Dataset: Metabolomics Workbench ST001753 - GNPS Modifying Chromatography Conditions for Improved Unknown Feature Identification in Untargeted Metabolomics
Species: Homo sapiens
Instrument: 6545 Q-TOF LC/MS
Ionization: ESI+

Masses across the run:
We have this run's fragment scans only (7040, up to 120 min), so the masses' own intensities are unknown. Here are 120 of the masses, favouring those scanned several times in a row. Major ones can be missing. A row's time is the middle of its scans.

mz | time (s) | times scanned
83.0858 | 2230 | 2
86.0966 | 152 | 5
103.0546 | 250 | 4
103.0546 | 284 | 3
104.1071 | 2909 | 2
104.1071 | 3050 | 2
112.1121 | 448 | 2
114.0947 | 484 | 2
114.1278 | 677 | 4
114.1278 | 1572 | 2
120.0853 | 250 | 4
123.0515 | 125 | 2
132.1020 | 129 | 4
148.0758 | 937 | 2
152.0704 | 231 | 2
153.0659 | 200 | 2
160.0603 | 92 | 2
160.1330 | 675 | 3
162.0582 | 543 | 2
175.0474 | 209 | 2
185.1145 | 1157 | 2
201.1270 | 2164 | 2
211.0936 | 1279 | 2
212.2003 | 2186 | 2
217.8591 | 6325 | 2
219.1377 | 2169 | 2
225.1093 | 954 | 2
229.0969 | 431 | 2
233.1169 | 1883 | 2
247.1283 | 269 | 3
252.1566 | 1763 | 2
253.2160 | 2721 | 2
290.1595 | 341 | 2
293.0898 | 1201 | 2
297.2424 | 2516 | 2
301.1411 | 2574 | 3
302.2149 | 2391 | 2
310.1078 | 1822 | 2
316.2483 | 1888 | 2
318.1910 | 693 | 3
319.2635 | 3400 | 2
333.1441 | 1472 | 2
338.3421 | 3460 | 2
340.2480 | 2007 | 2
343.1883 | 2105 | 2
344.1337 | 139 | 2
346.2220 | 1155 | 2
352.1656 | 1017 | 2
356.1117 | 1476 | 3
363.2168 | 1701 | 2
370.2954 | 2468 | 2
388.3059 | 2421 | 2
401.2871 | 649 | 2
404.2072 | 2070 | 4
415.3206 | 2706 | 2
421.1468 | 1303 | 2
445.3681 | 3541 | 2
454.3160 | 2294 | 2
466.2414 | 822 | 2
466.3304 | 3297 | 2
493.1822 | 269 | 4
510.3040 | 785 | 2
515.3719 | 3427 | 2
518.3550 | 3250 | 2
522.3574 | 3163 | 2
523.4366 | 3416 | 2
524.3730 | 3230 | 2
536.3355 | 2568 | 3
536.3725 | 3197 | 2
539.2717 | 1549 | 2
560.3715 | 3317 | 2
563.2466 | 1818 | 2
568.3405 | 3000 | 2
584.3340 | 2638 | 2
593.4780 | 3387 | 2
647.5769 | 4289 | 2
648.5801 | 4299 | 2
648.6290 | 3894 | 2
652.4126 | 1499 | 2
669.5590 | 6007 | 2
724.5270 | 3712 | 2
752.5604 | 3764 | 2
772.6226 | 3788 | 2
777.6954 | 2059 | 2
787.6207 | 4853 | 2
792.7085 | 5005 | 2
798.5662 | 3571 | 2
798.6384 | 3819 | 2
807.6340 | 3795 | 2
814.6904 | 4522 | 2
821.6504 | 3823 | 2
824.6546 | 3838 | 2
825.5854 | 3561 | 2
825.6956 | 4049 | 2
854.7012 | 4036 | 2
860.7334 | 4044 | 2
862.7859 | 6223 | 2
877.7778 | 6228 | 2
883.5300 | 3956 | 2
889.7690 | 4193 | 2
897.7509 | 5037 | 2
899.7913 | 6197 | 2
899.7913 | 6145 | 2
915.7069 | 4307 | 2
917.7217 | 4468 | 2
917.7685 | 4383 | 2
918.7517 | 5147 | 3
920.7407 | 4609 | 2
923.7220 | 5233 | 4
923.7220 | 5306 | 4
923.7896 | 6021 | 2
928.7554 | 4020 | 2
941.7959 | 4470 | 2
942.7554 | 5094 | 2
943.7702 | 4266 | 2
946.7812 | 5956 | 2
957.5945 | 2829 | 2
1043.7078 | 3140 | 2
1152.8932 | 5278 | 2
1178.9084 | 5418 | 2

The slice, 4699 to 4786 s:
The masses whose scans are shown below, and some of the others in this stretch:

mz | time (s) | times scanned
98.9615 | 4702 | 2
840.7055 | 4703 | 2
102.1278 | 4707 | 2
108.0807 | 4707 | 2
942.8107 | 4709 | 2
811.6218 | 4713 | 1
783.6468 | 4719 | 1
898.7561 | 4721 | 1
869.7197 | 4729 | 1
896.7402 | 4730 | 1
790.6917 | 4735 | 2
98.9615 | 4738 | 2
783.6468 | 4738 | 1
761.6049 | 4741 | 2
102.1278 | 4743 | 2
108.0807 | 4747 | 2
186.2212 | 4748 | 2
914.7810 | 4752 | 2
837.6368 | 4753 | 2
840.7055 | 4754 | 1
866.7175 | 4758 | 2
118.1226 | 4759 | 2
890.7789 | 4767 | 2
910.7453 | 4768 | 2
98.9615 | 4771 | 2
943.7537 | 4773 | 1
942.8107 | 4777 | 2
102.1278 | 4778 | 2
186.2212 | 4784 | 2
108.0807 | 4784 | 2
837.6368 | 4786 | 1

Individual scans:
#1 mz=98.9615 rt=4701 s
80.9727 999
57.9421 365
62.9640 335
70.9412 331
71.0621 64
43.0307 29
Likely inorganic or metal-containing ion.

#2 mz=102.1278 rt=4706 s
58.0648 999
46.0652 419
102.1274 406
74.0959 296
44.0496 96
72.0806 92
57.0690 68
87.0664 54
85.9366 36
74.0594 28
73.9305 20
[M+H]+ of C6H15N; a weak lead is Triethylamine, CCN(CC)CC or something close to it. Likely class: Organonitrogen compounds.
Ranked candidates for C6H15N [M+H]+: Triethylamine, CCN(CC)CC: 0.47; not listed: 0.53
Annotated peaks: 44.0496 C2H6N+ (C4H10 lost); 46.0652 C2H8N+ (C4H8 lost); 57.0690 C4H9+ (C2H7N lost); 58.0648 C3H8N+ (C3H8 lost); 72.0806 C4H10N+ (C2H6 lost); 74.0959 C4H12N+ (C2H4 lost); 102.1274 C6H16N+ precursor

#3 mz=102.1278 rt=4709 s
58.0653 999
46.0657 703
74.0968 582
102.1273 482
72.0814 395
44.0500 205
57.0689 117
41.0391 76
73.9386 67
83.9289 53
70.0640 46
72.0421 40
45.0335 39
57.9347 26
[M+H]+ of C6H15N; a weak lead is Triethylamine, CCN(CC)CC or something close to it. Likely class: Organonitrogen compounds.
Ranked candidates for C6H15N [M+H]+: Triethylamine, CCN(CC)CC: 0.48; not listed: 0.52
Annotated peaks: 41.0391 C3H5+; 44.0500 C2H6N+ (C4H10 lost); 46.0657 C2H8N+ (C4H8 lost); 57.0689 C4H9+ (C2H7N lost); 58.0653 C3H8N+ (C3H8 lost); 72.0814 C4H10N+ (C2H6 lost); 74.0968 C4H12N+ (C2H4 lost); 102.1273 C6H16N+ precursor

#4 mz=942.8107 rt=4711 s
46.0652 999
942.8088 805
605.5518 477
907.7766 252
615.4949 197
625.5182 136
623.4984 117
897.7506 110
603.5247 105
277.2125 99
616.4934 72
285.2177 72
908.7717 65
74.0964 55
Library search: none. No formula scored well. Neutral losses: C2H7N to 897.7506. Small ions: 74.0964 C4H12N+, 46.0652 C2H8N+.

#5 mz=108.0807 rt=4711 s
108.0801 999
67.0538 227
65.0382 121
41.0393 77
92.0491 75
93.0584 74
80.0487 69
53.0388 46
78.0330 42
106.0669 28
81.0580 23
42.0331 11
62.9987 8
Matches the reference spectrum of 2,6-Dimethylpyridine. Formula C7H9N, ion [M+H]+, structure Cc1cccc(C)n1.
Annotated peaks: 41.0393 C3H5+ (C4H5N lost); 42.0331 C2H4N+ (C5H6 lost); 65.0382 C5H5+ (C2H5N lost); 67.0538 C5H7+ (C2H3N lost); 80.0487 C5H6N+ (C2H4 lost); 92.0491 C6H6N+ (CH4 lost); 108.0801 C7H10N+ precursor

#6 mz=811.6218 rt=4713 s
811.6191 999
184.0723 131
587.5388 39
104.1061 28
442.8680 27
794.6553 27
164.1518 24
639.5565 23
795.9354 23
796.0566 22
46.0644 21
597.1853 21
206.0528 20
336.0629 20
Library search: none. No formula scored well. Small ions: 104.1061 C5H14NO+, 46.0644 C2H8N+. Often a marker: 104.1061 (choline); isomers are possible.

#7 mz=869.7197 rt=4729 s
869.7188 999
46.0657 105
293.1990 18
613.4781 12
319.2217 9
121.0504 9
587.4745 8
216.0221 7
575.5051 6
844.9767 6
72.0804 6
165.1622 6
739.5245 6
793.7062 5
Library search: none. No formula scored well. Small ions: 72.0804 C4H10N+, 46.0657 C2H8N+.

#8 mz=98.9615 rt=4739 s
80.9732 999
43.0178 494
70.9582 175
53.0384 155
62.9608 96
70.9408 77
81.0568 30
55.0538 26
Likely inorganic or metal-containing ion.

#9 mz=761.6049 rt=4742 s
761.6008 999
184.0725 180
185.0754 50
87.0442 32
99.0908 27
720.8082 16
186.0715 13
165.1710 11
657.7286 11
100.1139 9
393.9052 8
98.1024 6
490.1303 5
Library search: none. No formula scored well. Small ions: 99.0908 C5H11N2+, 87.0442 C4H7O2+.

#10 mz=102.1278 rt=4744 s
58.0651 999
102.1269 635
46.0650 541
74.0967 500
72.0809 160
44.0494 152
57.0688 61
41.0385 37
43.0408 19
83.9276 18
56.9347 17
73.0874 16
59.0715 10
[M+H]+ of C6H15N; a weak lead is Triethylamine, CCN(CC)CC or something close to it. Likely class: Organonitrogen compounds.
Ranked candidates for C6H15N [M+H]+: Triethylamine, CCN(CC)CC: 0.48; not listed: 0.52
Annotated peaks: 44.0494 C2H6N+ (C4H10 lost); 46.0650 C2H8N+ (C4H8 lost); 57.0688 C4H9+ (C2H7N lost); 58.0651 C3H8N+ (C3H8 lost); 72.0809 C4H10N+ (C2H6 lost); 74.0967 C4H12N+ (C2H4 lost); 102.1269 C6H16N+ precursor

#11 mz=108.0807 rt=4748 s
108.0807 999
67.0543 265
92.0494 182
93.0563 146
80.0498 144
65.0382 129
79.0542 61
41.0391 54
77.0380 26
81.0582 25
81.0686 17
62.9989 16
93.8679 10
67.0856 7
Level 2: 2,6-Dimethylpyridine | C7H9N | [M+H]+ | Cc1cccc(C)n1 Ambiguous: 3,5-Dimethylpyridine (Cc1cncc(C)c1) fits too. Class: Organoheterocyclic compounds / Pyridines and derivatives.
Annotated peaks: 65.0382 C5H5+ (C2H5N lost); 67.0543 C5H7+ (C2H3N lost); 79.0542 C6H7+ (CH3N lost); 80.0498 C5H6N+ (C2H4 lost); 92.0494 C6H6N+ (CH4 lost); 93.0563 C6H7N+•; 108.0807 C7H10N+ precursor

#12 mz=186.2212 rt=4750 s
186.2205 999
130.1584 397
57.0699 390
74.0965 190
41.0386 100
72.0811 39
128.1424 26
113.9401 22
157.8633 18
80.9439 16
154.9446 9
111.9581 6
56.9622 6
The ion is C12H28N+. Likely class: Organonitrogen compounds.
Annotated peaks: 41.0386 C3H5+; 57.0699 C4H9+; 72.0811 C4H10N+; 74.0965 C4H12N+; 128.1424 C8H18N+ (C4H10 lost); 130.1584 C8H20N+ (C4H8 lost); 186.2205 C12H28N+ precursor

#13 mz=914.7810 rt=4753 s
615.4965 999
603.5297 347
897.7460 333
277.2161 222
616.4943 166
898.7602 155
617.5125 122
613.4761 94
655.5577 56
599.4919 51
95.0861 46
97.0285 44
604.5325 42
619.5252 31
Tentative: TG 54:5;O (C57H100O7, [M+NH4]+). Class: triacylglycerol.
Annotated peaks: 277.2161 C18H29O2+; 615.4965 C39H67O5+; 616.4943 C38H66NO5+; 617.5125 C39H69O5+

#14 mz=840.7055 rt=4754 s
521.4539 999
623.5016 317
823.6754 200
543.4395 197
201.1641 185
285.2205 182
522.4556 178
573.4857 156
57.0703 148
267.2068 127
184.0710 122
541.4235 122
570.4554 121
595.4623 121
Level 3: TG 50:6 | C53H90O6 | [M+NH4]+.
Annotated peaks: 57.0703 C4H9+; 201.1641 C15H21+; 285.2205 C20H29O+; 521.4539 C33H61O4+; 541.4235 C35H57O4+; 543.4395 C35H59O4+; 573.4857 C37H65O4+; 623.5016 C41H67O4+; 823.6754 C53H91O6+ (NH3 lost)

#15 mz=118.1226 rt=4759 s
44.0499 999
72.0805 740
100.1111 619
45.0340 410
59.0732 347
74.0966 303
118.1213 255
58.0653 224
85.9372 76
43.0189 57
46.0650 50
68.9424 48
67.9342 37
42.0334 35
Putatively N,N-Diethylethanolamine (C6H15NO, [M+H]+): C(C)N(CC)CCO Stereochemistry is not determined. Compound class: Organic nitrogen compounds > Organonitrogen compounds.
Annotated peaks: 44.0499 C2H6N+ (C4H10O lost); 45.0340 C2H5O+ (C4H11N lost); 46.0650 C2H8N+ (C4H8O lost); 58.0653 C3H8N+ (C3H8O lost); 72.0805 C4H10N+ (C2H6O lost); 74.0966 C4H12N+ (C2H4O lost); 100.1111 C6H14N+ (H2O lost); 118.1213 C6H16NO+ precursor

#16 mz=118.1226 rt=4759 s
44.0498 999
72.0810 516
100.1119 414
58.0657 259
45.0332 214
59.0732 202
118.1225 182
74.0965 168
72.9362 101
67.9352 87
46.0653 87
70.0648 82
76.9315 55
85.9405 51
Putatively N,N-Diethylethanolamine (C6H15NO, [M+H]+): CCN(CC)CCO.
Annotated peaks: 44.0498 C2H6N+ (C4H10O lost); 45.0332 C2H5O+ (C4H11N lost); 46.0653 C2H8N+ (C4H8O lost); 58.0657 C3H8N+ (C3H8O lost); 70.0648 C4H8N+; 72.0810 C4H10N+ (C2H6O lost); 74.0965 C4H12N+ (C2H4O lost); 100.1119 C6H14N+ (H2O lost); 118.1225 C6H16NO+ precursor

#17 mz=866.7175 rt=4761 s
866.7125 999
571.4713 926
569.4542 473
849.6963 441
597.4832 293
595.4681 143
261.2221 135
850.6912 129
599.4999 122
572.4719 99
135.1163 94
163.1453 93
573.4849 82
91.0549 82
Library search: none. No formula scored well. Small ions: 135.1163 C10H15+.

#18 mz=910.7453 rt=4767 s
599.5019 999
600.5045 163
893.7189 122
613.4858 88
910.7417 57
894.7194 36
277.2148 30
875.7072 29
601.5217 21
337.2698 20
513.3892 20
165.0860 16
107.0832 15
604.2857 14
Best ion formula, uncertain: C57H100NO7+.
Annotated peaks: 599.5019 C39H67O4+; 893.7189 C57H97O7+ (NH3 lost); 910.7417 C57H100NO7+ precursor

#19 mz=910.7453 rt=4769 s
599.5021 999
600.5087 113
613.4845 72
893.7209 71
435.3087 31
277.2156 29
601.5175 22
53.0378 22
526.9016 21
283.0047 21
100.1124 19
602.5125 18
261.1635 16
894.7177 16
Best ion formula, uncertain: C57H100NO7+.
Annotated peaks: 599.5021 C39H67O4+; 600.5087 C39H68O4+•; 893.7209 C57H97O7+ (NH3 lost)

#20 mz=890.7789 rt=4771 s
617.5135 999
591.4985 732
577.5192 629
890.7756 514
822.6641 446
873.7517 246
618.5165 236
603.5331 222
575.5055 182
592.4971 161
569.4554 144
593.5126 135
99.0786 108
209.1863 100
Ion C55H104NO7+, likely [M+NH4]+ of C55H100O7; structure open.
Annotated peaks: 577.5192 C37H69O4+; 591.4985 C37H67O5+; 593.5126 C37H69O5+; 603.5331 C39H71O4+; 617.5135 C39H69O5+; 873.7517 C55H101O7+ (NH3 lost); 890.7756 C55H104NO7+ precursor

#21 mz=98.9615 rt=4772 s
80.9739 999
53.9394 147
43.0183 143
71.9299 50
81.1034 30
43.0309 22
Likely inorganic or metal-containing ion.

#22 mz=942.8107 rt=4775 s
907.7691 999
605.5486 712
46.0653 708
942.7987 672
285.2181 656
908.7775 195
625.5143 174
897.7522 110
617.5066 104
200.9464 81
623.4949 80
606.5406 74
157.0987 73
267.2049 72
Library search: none. No formula scored well. Neutral losses: H2O + NH3 to 907.7691, C2H7N to 897.7522. Small ions: 46.0653 C2H8N+.

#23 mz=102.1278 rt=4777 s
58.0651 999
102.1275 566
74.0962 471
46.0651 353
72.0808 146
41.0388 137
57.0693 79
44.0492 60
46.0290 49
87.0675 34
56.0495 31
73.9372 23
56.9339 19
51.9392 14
[M+H]+ of C6H15N; a weak lead is Triethylamine, CCN(CC)CC or something close to it. Likely class: Organonitrogen compounds.
Ranked candidates for C6H15N [M+H]+: Triethylamine, CCN(CC)CC: 0.48; not listed: 0.52
Annotated peaks: 41.0388 C3H5+; 44.0492 C2H6N+ (C4H10 lost); 46.0651 C2H8N+ (C4H8 lost); 57.0693 C4H9+ (C2H7N lost); 58.0651 C3H8N+ (C3H8 lost); 72.0808 C4H10N+ (C2H6 lost); 74.0962 C4H12N+ (C2H4 lost); 102.1275 C6H16N+ precursor

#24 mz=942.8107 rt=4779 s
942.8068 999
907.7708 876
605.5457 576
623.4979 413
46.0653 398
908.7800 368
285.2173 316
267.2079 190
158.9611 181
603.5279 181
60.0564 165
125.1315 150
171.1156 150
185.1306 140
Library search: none. No formula scored well. Neutral losses: H2O + NH3 to 907.7708. Small ions: 125.1315 C9H17+, 46.0653 C2H8N+.

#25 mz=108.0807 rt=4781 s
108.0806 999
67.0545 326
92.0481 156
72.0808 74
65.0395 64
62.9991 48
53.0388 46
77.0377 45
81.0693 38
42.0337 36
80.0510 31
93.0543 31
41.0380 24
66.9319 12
The ion is C7H10N+.
Annotated peaks: 41.0380 C3H5+ (C4H5N lost); 42.0337 C2H4N+ (C5H6 lost); 53.0388 C4H5+ (C3H5N lost); 67.0545 C5H7+ (C2H3N lost); 77.0377 C6H5+ (CH5N lost); 81.0693 C6H9+ (HCN lost); 108.0806 C7H10N+ precursor

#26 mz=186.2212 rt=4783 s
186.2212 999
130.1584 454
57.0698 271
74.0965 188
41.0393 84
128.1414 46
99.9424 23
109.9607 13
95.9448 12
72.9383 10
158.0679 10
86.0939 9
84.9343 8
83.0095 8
The ion is C12H28N+. Likely class: Organonitrogen compounds.
Annotated peaks: 41.0393 C3H5+; 57.0698 C4H9+; 74.0965 C4H12N+; 130.1584 C8H20N+ (C4H8 lost); 186.2212 C12H28N+ precursor

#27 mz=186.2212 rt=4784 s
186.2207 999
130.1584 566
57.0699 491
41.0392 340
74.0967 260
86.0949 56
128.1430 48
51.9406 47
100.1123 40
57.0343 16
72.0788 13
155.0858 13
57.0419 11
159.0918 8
The ion is C12H28N+. Likely class: Organonitrogen compounds.
Annotated peaks: 41.0392 C3H5+; 57.0699 C4H9+; 74.0967 C4H12N+; 100.1123 C6H14N+ (C6H14 lost); 128.1430 C8H18N+ (C4H10 lost); 130.1584 C8H20N+ (C4H8 lost); 186.2207 C12H28N+ precursor

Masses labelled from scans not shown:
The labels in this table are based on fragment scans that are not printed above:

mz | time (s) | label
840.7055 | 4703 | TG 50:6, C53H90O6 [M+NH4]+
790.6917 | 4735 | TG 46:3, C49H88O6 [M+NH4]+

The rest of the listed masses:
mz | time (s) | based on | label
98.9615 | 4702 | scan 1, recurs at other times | probably an inorganic or metal-containing ion (perhaps background, or a peak's tail)
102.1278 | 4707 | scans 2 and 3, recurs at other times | tentatively Triethylamine or an isomer, C6H15N [M+H]+, usually a lab contaminant (perhaps background, or a peak's tail)
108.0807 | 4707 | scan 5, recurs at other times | putatively 2,6-Dimethylpyridine, C7H9N [M+H]+, usually a lab contaminant (perhaps background, or a peak's tail)
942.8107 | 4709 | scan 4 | not assigned
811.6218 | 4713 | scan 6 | not assigned
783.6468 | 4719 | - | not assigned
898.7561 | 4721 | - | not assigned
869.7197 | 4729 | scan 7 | not assigned
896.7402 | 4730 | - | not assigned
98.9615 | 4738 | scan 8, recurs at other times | probably an inorganic or metal-containing ion (perhaps background, or a peak's tail)
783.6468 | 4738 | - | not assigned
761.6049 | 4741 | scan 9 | not assigned
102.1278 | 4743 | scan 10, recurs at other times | tentatively Triethylamine or an isomer, C6H15N [M+H]+, usually a lab contaminant (perhaps background, or a peak's tail)
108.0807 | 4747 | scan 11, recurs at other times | putatively 2,6-Dimethylpyridine or an isomer, C7H9N [M+H]+, usually a lab contaminant (perhaps background, or a peak's tail)
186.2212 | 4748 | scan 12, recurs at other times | C12H28N+ (perhaps background, or a peak's tail)
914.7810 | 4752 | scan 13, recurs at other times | tentatively TG 54:5;O or an isomer, C57H100O7 [M+NH4]+ (perhaps background, or a peak's tail)
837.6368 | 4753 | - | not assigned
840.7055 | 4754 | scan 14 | TG 50:6, C53H90O6 [M+NH4]+
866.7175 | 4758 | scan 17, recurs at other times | not assigned (perhaps background, or a peak's tail)
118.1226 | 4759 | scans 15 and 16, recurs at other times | putatively N,N-Diethylethanolamine, C6H15NO [M+H]+, usually a lab contaminant (perhaps background, or a peak's tail)
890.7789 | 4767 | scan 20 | probably C55H100O7 [M+NH4]+
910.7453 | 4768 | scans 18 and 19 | tentatively C57H100NO7+
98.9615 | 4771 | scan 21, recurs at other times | probably an inorganic or metal-containing ion (perhaps background, or a peak's tail)
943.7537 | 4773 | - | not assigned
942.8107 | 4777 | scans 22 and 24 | not assigned
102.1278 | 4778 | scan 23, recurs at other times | tentatively Triethylamine or an isomer, C6H15N [M+H]+, usually a lab contaminant (perhaps background, or a peak's tail)
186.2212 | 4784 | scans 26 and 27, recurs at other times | C12H28N+ (perhaps background, or a peak's tail)
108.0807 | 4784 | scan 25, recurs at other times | C7H10N+ (perhaps background, or a peak's tail)
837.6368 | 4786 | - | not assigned